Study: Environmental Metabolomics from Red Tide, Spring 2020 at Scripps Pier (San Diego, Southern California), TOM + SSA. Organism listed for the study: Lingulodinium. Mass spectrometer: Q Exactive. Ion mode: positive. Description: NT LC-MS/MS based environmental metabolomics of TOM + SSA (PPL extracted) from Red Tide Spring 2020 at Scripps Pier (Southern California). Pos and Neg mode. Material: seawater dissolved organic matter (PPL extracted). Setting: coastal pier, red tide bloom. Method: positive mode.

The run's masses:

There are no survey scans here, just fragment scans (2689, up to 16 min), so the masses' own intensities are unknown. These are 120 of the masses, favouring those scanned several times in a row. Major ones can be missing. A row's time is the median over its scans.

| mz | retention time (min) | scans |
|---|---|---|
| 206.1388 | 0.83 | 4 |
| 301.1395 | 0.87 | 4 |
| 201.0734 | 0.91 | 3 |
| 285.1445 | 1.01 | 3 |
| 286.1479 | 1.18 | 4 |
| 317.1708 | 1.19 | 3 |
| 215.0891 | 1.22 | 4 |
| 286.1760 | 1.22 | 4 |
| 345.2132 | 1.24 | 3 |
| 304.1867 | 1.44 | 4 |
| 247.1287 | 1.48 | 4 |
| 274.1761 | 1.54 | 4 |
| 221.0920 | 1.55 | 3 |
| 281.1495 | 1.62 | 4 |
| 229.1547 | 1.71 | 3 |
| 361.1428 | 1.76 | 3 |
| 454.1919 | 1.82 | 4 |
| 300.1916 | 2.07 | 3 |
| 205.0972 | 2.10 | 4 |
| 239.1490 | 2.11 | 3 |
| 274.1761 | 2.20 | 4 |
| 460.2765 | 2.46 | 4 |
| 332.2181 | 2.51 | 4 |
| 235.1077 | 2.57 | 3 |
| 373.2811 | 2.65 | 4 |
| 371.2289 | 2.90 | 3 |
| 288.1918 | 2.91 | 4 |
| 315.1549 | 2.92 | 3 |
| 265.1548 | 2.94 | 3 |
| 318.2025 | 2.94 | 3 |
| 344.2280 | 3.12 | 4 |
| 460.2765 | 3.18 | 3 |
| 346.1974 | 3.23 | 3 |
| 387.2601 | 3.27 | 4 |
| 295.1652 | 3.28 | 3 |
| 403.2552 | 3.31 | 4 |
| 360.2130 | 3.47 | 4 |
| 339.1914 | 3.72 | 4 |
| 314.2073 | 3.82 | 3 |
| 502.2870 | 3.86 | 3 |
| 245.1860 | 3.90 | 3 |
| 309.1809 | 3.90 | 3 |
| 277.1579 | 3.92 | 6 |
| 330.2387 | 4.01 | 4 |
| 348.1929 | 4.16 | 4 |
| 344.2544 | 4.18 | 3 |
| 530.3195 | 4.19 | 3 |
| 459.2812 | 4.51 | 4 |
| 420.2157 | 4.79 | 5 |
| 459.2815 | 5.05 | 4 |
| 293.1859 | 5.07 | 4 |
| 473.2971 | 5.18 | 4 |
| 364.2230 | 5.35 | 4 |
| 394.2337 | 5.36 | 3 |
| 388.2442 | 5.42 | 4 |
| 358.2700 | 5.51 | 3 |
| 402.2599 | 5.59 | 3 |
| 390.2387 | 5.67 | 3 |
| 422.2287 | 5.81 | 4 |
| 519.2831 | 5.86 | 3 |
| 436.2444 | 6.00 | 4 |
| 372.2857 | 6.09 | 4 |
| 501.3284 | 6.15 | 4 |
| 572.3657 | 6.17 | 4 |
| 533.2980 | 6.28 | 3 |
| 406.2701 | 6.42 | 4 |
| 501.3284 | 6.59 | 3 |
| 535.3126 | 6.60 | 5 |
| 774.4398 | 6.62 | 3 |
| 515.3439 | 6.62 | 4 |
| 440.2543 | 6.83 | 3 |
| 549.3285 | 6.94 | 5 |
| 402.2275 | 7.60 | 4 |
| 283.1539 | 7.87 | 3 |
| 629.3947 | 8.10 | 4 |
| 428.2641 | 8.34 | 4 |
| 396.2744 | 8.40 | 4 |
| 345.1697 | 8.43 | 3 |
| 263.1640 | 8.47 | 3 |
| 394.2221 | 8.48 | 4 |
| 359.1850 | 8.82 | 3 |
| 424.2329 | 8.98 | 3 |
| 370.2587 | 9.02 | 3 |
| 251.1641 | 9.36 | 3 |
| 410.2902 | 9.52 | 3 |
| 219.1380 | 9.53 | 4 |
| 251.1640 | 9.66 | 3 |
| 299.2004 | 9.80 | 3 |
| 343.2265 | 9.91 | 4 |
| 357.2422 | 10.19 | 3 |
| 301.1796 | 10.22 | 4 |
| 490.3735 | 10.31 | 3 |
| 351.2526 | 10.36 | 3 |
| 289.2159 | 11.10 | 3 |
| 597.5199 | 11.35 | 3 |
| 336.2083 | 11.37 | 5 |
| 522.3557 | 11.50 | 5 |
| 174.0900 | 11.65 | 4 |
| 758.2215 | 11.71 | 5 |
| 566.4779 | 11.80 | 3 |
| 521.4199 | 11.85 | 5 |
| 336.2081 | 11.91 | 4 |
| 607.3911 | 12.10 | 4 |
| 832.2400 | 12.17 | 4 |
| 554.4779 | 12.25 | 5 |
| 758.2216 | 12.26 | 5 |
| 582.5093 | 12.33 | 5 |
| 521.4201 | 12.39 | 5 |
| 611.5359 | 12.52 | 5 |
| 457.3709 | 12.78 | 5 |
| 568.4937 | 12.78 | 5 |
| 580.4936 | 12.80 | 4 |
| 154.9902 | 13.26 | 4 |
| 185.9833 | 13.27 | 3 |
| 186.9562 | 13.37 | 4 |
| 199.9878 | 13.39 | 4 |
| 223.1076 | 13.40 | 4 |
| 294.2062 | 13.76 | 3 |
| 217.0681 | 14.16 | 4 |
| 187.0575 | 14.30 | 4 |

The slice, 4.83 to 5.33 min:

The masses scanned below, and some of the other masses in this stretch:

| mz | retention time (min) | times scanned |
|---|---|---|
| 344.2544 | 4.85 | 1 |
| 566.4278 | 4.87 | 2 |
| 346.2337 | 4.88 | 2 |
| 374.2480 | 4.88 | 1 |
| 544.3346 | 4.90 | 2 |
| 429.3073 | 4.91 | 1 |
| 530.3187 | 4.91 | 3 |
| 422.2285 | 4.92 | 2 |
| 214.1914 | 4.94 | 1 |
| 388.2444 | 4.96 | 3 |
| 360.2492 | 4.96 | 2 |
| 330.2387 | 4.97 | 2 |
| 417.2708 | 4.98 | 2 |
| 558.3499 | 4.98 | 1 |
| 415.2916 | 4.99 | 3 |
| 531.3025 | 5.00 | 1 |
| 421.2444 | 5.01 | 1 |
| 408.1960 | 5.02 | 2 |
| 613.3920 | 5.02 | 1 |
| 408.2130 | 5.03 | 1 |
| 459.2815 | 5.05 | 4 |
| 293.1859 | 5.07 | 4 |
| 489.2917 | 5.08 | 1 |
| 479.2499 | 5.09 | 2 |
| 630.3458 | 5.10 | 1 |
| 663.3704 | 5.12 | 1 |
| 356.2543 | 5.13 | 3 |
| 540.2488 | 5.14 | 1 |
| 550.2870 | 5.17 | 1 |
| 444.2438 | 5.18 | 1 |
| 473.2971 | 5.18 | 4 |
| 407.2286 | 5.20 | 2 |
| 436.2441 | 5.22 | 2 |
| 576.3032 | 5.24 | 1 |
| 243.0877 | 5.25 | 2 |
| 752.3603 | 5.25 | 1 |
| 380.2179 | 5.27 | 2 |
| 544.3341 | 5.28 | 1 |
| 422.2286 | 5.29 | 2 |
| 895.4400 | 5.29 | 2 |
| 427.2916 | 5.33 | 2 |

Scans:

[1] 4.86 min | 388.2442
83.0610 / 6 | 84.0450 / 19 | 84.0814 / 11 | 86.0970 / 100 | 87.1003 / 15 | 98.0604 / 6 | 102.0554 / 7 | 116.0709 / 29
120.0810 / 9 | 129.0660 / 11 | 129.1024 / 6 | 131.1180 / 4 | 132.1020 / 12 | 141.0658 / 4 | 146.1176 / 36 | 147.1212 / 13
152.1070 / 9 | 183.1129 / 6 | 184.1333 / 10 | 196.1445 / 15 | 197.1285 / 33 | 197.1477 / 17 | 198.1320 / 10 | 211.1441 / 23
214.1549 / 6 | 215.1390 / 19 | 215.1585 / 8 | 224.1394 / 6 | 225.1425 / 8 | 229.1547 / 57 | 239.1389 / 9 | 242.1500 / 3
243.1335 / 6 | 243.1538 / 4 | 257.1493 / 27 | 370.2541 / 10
C18H34N3O6+; most likely C18H33N3O6 as [M+H]+. No structure assigned. Confidence 0.96.
Assigned peaks:
83.0610: C4H7N2+
84.0450: C4H6NO+
84.0814: C5H10N+
86.0970: C5H12N+
98.0604: C5H8NO+
102.0554: C4H8NO2+
116.0709: C5H10NO2+
129.0660: C5H9N2O2+
129.1024: C6H13N2O+
132.1020: C6H14NO2+
141.0658: C6H9N2O2+
146.1176: C7H16NO2+
152.1070: C9H14NO+
183.1129: C9H15N2O2+
184.1333: C10H18NO2+
196.1445: C10H18N3O+
197.1285: C10H17N2O2+
211.1441: C11H19N2O2+
214.1549: C10H20N3O2+
215.1390: C10H19N2O3+
224.1394: C11H18N3O2+
229.1547: C11H21N2O3+
239.1389: C12H19N2O3+
243.1335: C11H19N2O4+
257.1493: C12H21N2O4+

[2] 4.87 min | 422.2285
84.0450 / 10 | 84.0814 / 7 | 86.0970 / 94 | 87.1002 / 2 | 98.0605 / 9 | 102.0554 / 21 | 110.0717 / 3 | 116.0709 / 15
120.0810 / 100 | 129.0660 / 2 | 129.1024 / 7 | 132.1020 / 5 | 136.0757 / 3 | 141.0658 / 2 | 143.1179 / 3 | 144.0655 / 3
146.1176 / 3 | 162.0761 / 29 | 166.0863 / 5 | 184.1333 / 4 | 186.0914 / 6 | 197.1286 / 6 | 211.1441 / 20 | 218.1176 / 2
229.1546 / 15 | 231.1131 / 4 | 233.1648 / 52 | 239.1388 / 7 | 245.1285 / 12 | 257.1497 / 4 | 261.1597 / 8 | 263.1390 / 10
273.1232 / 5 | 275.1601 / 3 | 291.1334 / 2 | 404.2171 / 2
C21H32N3O6+; most likely C21H31N3O6 as [M+H]+. No structure assigned. Confidence 0.98.
Assigned peaks:
84.0450: C4H6NO+
84.0814: C5H10N+
86.0970: C5H12N+
98.0605: C5H8NO+
102.0554: C4H8NO2+
116.0709: C5H10NO2+
129.1024: C6H13N2O+
132.1020: C6H14NO2+
162.0761: C6H12NO4+
166.0863: C9H12NO2+
186.0914: C12H12NO+
197.1286: C10H17N2O2+
211.1441: C11H19N2O2+
229.1546: C11H21N2O3+
233.1648: C14H21N2O+
239.1388: C12H19N2O3+
245.1285: C14H17N2O2+
261.1597: C15H21N2O2+
263.1390: C14H19N2O3+
273.1232: C15H17N2O3+

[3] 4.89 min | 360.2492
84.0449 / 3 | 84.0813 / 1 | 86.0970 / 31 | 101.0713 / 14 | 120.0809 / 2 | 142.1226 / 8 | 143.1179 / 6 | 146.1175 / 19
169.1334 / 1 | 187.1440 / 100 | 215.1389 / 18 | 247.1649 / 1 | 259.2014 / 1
C17H34N3O5+; most likely C17H33N3O5 as [M+H]+. No structure assigned. Confidence 1.00. Likely class: Polypeptides.
Assigned peaks:
86.0970: C5H12N+
101.0713: C4H9N2O+
142.1226: C8H16NO+
143.1179: C7H15N2O+
146.1175: C7H16NO2+
187.1440: C9H19N2O2+
215.1389: C10H19N2O3+

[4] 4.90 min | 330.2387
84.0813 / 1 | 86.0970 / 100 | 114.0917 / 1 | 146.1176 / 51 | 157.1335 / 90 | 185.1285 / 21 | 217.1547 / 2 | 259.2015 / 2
C16H32N3O4+; most likely C16H31N3O4 as [M+H]+. No structure assigned. Confidence 0.99. Likely class: Polypeptides.
Assigned peaks:
86.0970: C5H12N+
146.1176: C7H16NO2+
157.1335: C8H17N2O+
185.1285: C9H17N2O2+

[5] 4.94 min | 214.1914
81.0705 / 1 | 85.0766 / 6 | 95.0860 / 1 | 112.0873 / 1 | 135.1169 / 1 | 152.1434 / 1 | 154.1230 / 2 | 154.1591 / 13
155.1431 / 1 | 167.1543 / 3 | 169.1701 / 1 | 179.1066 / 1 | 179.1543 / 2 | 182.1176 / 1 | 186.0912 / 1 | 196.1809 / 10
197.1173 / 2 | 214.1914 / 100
C11H24N3O+; most likely C11H23N3O as [M+H]+. No structure assigned. Confidence 0.87.
Assigned peaks:
81.0705: C6H9+
85.0766: C4H9N2+
95.0860: C7H11+
112.0873: C5H10N3+
135.1169: C10H15+
152.1434: C10H18N+ loss of CH6N2O
154.1230: C9H16NO+ loss of C2H8N2
154.1591: C10H20N+ loss of CH4N2O
155.1431: C10H19O+ loss of CH5N3
167.1543: C10H19N2+ loss of CH5NO
169.1701: C10H21N2+ loss of CH3NO
179.1543: C11H19N2+ loss of H2O + NH3
196.1809: C11H22N3+ loss of H2O
214.1914: precursor

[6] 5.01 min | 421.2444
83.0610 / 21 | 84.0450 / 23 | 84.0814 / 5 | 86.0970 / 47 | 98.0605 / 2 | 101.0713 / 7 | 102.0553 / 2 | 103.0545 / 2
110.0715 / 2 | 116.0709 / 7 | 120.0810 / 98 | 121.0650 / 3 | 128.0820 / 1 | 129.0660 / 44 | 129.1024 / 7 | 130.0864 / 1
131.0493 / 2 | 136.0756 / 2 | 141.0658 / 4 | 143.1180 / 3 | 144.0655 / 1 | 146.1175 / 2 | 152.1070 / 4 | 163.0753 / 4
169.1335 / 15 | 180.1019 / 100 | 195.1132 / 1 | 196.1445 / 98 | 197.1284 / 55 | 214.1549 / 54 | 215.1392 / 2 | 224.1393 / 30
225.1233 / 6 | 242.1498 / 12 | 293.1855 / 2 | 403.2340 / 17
C21H33N4O5+; most likely C21H32N4O5 as [M+H]+. No structure assigned. Confidence 1.00. Likely class: Polypeptides.
Assigned peaks:
83.0610: C4H7N2+
84.0450: C4H6NO+
84.0814: C5H10N+
86.0970: C5H12N+
101.0713: C4H9N2O+
116.0709: C5H10NO2+
129.0660: C5H9N2O2+
129.1024: C6H13N2O+
152.1070: C9H14NO+
163.0753: C10H11O2+
169.1335: C9H17N2O+
180.1019: C10H14NO2+
196.1445: C10H18N3O+
197.1284: C10H17N2O2+
214.1549: C10H20N3O2+
224.1393: C11H18N3O2+
225.1233: C11H17N2O3+
242.1498: C11H20N3O3+
403.2340: C21H31N4O4+ loss of H2O
Chance of each structure for C21H32N4O5 [M+H]+:
COC(=O)C(Cc1ccccc1)NC(=O)C(CC(C)C)NC(=O)C(N)CCC(N)=O (in silico) 17%
not listed 83%

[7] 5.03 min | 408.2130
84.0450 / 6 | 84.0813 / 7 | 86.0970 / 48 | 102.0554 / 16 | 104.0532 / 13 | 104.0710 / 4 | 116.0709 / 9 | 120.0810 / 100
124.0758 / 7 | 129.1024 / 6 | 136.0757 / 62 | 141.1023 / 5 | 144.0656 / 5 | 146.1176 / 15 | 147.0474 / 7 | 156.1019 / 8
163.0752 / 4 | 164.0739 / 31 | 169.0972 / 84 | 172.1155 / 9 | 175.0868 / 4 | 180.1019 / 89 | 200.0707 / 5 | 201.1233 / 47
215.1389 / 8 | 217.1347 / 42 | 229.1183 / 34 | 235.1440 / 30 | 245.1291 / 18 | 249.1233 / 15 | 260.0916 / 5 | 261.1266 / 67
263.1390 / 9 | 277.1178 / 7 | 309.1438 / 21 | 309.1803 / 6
C20H30N3O6+; most likely C20H29N3O6 as [M+H]+. No structure assigned. Confidence 1.00.
Assigned peaks:
84.0450: C4H6NO+
84.0813: C5H10N+
86.0970: C5H12N+
102.0554: C4H8NO2+
104.0710: C4H10NO2+
116.0709: C5H10NO2+
124.0758: C7H10NO+
129.1024: C6H13N2O+
136.0757: C8H10NO+
141.1023: C7H13N2O+
144.0656: C6H10NO3+
146.1176: C7H16NO2+
156.1019: C8H14NO2+
169.0972: C8H13N2O2+
180.1019: C10H14NO2+
200.0707: C12H10NO2+
201.1233: C9H17N2O3+
215.1389: C10H19N2O3+
217.1347: C13H17N2O+
229.1183: C10H17N2O4+
235.1440: C13H19N2O2+
245.1291: C14H17N2O2+
249.1233: C13H17N2O3+
260.0916: C14H14NO4+
261.1266: C17H15N3+•
263.1390: C14H19N2O3+
277.1178: C14H17N2O4+

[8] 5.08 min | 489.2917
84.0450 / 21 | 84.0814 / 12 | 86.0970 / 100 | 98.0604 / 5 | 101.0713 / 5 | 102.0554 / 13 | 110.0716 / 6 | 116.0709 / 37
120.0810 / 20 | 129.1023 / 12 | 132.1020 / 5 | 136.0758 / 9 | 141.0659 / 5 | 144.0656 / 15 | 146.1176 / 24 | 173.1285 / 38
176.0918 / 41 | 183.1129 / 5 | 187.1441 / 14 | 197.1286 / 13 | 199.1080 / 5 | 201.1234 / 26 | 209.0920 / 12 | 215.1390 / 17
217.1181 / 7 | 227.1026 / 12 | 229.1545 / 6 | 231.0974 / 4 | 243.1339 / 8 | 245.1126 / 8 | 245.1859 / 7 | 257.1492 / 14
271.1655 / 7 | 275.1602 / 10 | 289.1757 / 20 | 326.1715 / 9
Tentative composition C22H41N4O8+. Another ion of the same compound would help confirm this. Confidence 0.90.
Assigned peaks:
84.0450: C4H6NO+
84.0814: C5H10N+
86.0970: C5H12N+
98.0604: C5H8NO+
101.0713: C4H9N2O+
102.0554: C4H8NO2+
110.0716: C5H8N3+
116.0709: C5H10NO2+
129.1023: C6H13N2O+
132.1020: C6H14NO2+
136.0758: C8H10NO+
141.0659: C6H9N2O2+
144.0656: C6H10NO3+
146.1176: C7H16NO2+
173.1285: C8H17N2O2+
176.0918: C7H14NO4+
183.1129: C9H15N2O2+
187.1441: C9H19N2O2+
197.1286: C10H17N2O2+
199.1080: C9H15N2O3+
201.1234: C9H17N2O3+
209.0920: C10H13N2O3+
215.1390: C10H19N2O3+
217.1181: C9H17N2O4+
227.1026: C10H15N2O4+
229.1545: C11H21N2O3+
231.0974: C9H15N2O5+
243.1339: C11H19N2O4+
245.1126: C10H17N2O5+
245.1859: C12H25N2O3+
257.1492: C12H21N2O4+
271.1655: C13H23N2O4+
275.1602: C12H23N2O5+
289.1757: C13H25N2O5+
326.1715: C15H24N3O5+

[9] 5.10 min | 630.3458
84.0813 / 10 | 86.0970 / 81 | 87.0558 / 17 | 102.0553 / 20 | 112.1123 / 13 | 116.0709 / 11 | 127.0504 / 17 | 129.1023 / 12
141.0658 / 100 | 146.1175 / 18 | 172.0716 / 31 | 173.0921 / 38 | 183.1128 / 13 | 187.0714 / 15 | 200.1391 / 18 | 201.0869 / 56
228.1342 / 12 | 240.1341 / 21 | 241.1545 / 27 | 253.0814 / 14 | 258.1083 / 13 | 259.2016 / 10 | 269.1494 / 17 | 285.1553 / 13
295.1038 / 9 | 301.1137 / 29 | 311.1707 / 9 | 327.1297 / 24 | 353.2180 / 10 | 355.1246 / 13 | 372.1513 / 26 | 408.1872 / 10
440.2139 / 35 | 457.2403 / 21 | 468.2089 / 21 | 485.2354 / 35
C27H48N7O10+; most likely C27H47N7O10 as [M+H]+. No structure assigned. Confidence 0.94.
Assigned peaks:
84.0813: C5H10N+
86.0970: C5H12N+
87.0558: C3H7N2O+
102.0553: C4H8NO2+
112.1123: C7H14N+
116.0709: C5H10NO2+
127.0504: C5H7N2O2+
129.1023: C6H13N2O+
141.0658: C6H9N2O2+
146.1175: C7H16NO2+
172.0716: C6H10N3O3+
173.0921: C7H13N2O3+
183.1128: C9H15N2O2+
187.0714: C7H11N2O4+
200.1391: C9H18N3O2+
201.0869: C8H13N2O4+
228.1342: C10H18N3O3+
240.1341: C11H18N3O3+
241.1545: C12H21N2O3+
253.0814: C11H13N2O5+
258.1083: C10H16N3O5+
259.2016: C13H27N2O3+
269.1494: C13H21N2O4+
311.1707: C13H27O8+
355.1246: C14H19N4O7+
372.1513: C14H22N5O7+
440.2139: C19H30N5O7+
457.2403: C19H33N6O7+
468.2089: C20H30N5O8+
485.2354: C20H33N6O8+

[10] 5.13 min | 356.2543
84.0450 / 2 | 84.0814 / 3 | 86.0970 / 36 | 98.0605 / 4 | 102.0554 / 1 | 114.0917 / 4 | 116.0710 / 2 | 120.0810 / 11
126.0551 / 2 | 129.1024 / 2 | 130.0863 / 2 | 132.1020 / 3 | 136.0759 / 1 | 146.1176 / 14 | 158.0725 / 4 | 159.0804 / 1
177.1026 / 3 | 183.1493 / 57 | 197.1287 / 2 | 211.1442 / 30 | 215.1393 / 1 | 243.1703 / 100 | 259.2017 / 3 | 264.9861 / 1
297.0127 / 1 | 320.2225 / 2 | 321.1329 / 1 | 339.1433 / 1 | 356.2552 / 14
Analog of diprotin A (CCC(C)C(N)C(=O)N1CCCC1C(=O)NC(C(=O)O)C(C)CC); mass difference +14.0157, +CH2. 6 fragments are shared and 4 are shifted. That gives C18H33N3O4 ([M+H]+). The scaffold is a hypothesis.
Assigned peaks:
84.0450: C4H6NO+
84.0814: C5H10N+
86.0970: C5H12N+
98.0605: C5H8NO+
116.0710: C5H10NO2+
126.0551: C6H8NO2+
129.1024: C6H13N2O+
130.0863: C6H12NO2+
132.1020: C6H14NO2+
146.1176: C7H16NO2+
183.1493: C10H19N2O+
211.1442: C11H19N2O2+
243.1703: C12H23N2O3+
356.2552: precursor

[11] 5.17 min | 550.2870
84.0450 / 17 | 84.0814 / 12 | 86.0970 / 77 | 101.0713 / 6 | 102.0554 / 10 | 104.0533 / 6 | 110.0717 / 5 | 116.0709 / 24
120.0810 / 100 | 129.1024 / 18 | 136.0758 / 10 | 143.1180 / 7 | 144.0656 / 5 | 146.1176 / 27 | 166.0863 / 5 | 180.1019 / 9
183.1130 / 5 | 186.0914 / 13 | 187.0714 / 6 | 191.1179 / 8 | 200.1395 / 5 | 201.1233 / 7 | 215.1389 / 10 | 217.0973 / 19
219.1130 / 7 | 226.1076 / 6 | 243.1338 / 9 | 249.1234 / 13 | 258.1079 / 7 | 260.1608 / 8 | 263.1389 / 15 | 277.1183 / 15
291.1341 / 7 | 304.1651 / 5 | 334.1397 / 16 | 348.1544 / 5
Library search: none. Ranked ion formulas (unconfirmed): C26H40N5O8+ 0.16. Low-mass fragments fit 146.1176 C7H16NO2+, 144.0656 C6H10NO3+, 143.1180 C7H15N2O+, 136.0758 C8H10NO+, 129.1024 C6H13N2O+, 116.0709 C5H10NO2+, 102.0554 C4H8NO2+, 101.0713 C4H9N2O+, 86.0970 C5H12N+, 84.0814 C5H10N+, 84.0450 C4H6NO+. Commonly read as 86.0970 (leucine or isoleucine immonium), 84.0450 (glutamate or glutamine fragment), though other structures fit.

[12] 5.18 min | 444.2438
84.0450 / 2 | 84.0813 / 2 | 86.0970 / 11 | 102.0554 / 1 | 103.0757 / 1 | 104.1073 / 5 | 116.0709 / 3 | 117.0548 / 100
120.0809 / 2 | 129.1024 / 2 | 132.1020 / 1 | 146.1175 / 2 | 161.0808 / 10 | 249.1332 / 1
Tentative composition C18H38NO11+. Confidence 0.82. Likely class: Carboxylic acids and derivatives.
Assigned peaks:
117.0548: C5H9O3+
161.0808: C7H13O4+

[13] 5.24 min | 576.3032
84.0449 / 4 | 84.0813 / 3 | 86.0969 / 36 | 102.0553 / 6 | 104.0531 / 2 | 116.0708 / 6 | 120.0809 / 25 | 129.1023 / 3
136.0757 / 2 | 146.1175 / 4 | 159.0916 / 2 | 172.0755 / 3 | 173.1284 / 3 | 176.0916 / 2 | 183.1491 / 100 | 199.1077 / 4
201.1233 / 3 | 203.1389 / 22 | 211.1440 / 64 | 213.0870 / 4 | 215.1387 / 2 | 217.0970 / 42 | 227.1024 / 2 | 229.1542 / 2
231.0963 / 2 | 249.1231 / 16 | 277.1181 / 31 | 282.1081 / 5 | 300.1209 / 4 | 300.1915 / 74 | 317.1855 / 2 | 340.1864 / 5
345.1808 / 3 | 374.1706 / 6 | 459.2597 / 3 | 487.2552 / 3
C28H42N5O8+; most likely C28H41N5O8 as [M+H]+. No structure assigned. Confidence 0.82. Likely class: Polypeptides.
Assigned peaks:
84.0449: C4H6NO+
86.0969: C5H12N+
102.0553: C4H8NO2+
116.0708: C5H10NO2+
146.1175: C7H16NO2+
183.1491: C10H19N2O+
203.1389: C9H19N2O3+
211.1440: C11H19N2O2+
217.0970: C12H13N2O2+
249.1231: C13H17N2O3+
277.1181: C14H17N2O4+
282.1081: C12H16N3O5+
300.1915: C14H26N3O4+
340.1864: C16H26N3O5+
374.1706: C19H24N3O5+

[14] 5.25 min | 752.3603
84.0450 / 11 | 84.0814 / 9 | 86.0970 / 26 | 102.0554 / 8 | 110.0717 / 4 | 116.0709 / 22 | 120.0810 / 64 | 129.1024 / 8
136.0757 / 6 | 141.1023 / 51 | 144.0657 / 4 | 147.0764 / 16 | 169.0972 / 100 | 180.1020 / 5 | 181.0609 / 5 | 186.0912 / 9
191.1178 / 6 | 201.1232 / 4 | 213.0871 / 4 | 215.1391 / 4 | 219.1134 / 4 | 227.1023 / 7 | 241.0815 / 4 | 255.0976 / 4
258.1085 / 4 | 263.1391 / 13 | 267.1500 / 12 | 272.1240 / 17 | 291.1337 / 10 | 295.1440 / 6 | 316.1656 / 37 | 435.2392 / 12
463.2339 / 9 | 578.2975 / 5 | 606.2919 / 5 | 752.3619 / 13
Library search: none. Ranked ion formulas (unconfirmed): C36H54N3O14+ 0.17. Low-mass fragments fit 169.0972 C8H13N2O2+, 147.0764 C5H11N2O3+, 141.1023 C7H13N2O+, 136.0757 C8H10NO+, 129.1024 C6H13N2O+, 116.0709 C5H10NO2+, 102.0554 C4H8NO2+, 86.0970 C5H12N+, 84.0814 C5H10N+, 84.0450 C4H6NO+. Commonly read as 86.0970 (leucine or isoleucine immonium), though other structures fit.

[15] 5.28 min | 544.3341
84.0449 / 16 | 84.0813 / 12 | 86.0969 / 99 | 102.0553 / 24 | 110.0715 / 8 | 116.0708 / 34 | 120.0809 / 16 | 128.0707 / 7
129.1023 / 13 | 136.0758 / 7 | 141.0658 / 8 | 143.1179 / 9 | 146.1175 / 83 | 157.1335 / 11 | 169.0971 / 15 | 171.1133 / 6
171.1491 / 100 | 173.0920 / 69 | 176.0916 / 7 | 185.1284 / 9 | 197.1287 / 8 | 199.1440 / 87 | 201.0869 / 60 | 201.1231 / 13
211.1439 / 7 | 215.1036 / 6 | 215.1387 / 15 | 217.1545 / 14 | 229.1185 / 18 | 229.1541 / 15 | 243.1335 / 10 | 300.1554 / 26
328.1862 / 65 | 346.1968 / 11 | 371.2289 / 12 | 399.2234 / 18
C25H46N5O8+; most likely C25H45N5O8 as [M+H]+. No structure assigned. A better scan would help confirm this. Confidence 0.86.
Assigned peaks:
84.0449: C4H6NO+
84.0813: C5H10N+
86.0969: C5H12N+
102.0553: C4H8NO2+
110.0715: C5H8N3+
116.0708: C5H10NO2+
128.0707: C6H10NO2+
129.1023: C6H13N2O+
136.0758: C8H10NO+
141.0658: C6H9N2O2+
143.1179: C7H15N2O+
146.1175: C7H16NO2+
157.1335: C8H17N2O+
169.0971: C8H13N2O2+
171.1133: C8H15N2O2+
171.1491: C9H19N2O+
173.0920: C7H13N2O3+
176.0916: C7H14NO4+
185.1284: C9H17N2O2+
197.1287: C10H17N2O2+
199.1440: C10H19N2O2+
201.0869: C8H13N2O4+
201.1231: C9H17N2O3+
211.1439: C11H19N2O2+
215.1036: C9H15N2O4+
215.1387: C10H19N2O3+
217.1545: C10H21N2O3+
229.1185: C10H17N2O4+
229.1541: C11H21N2O3+
243.1335: C11H19N2O4+
300.1554: C13H22N3O5+
328.1862: C15H26N3O5+
346.1968: C15H28N3O6+
371.2289: C17H31N4O5+
399.2234: C18H31N4O6+

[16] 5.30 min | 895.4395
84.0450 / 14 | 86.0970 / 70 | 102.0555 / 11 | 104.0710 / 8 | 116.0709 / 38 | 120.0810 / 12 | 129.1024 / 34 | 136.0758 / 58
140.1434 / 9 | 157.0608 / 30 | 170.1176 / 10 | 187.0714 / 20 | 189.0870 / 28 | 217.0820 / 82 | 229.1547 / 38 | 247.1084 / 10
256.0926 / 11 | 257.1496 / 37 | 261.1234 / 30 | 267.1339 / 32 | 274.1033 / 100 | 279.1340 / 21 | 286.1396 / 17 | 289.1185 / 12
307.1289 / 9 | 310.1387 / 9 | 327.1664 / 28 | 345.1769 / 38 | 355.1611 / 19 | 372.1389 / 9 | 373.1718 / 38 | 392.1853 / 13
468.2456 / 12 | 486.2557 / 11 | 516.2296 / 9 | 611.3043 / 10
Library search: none. No confident formula. Low-mass fragments fit 170.1176 C9H16NO2+, 157.0608 C6H9N2O3+, 140.1434 C9H18N+, 136.0758 C8H10NO+, 129.1024 C6H13N2O+, 116.0709 C5H10NO2+, 104.0710 C4H10NO2+, 102.0555 C4H8NO2+, 86.0970 C5H12N+, 84.0450 C4H6NO+. Commonly read as 136.0758 (tyrosine immonium), 86.0970 (leucine or isoleucine immonium), though other structures fit.

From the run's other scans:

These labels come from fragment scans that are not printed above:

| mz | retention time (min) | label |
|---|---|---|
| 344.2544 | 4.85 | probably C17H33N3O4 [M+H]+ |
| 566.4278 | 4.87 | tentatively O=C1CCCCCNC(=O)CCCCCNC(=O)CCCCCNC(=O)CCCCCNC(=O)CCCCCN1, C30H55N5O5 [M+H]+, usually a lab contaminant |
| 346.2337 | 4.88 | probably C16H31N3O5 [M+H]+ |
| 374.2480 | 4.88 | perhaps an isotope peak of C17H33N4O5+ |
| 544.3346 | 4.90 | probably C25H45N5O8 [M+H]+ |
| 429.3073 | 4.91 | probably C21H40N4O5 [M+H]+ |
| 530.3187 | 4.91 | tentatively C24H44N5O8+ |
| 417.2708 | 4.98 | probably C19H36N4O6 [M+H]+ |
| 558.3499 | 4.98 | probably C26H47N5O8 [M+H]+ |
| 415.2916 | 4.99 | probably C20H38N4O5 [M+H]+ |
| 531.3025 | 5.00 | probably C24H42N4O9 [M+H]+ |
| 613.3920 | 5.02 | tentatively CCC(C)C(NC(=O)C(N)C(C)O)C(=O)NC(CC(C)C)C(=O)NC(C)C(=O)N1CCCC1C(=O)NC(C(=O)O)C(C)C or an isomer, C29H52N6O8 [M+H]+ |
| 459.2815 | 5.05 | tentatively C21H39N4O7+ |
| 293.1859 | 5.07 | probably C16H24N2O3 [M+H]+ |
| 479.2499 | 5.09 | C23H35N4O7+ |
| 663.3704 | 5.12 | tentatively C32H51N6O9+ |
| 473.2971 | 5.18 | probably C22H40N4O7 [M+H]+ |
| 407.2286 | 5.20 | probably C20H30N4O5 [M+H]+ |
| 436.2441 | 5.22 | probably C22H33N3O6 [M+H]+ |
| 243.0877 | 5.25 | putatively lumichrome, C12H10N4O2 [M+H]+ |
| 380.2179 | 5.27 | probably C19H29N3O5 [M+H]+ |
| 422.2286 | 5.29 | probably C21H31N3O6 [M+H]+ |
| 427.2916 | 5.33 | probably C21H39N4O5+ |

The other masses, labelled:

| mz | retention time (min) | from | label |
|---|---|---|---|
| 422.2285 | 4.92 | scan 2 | probably C21H31N3O6 [M+H]+ |
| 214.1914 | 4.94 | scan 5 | probably C11H23N3O [M+H]+ |
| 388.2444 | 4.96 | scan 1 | probably C18H33N3O6 [M+H]+ |
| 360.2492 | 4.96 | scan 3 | probably C17H33N3O5 [M+H]+ |
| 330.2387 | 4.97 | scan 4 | probably C16H31N3O4 [M+H]+ |
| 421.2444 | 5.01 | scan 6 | probably C21H32N4O5 [M+H]+ |
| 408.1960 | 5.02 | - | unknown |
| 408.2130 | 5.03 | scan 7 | probably C20H29N3O6 [M+H]+ |
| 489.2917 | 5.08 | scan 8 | tentatively C22H41N4O8+ |
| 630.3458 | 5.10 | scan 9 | probably C27H47N7O10 [M+H]+ |
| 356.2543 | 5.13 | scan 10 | probably C18H33N3O4 [M+H]+ |
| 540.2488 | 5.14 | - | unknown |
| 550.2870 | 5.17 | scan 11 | unknown |
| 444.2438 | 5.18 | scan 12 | tentatively C18H38NO11+ |
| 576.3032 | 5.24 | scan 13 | probably C28H41N5O8 [M+H]+ |
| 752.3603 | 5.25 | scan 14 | unknown |
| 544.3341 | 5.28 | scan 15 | probably C25H45N5O8 [M+H]+ |
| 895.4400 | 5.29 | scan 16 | unknown |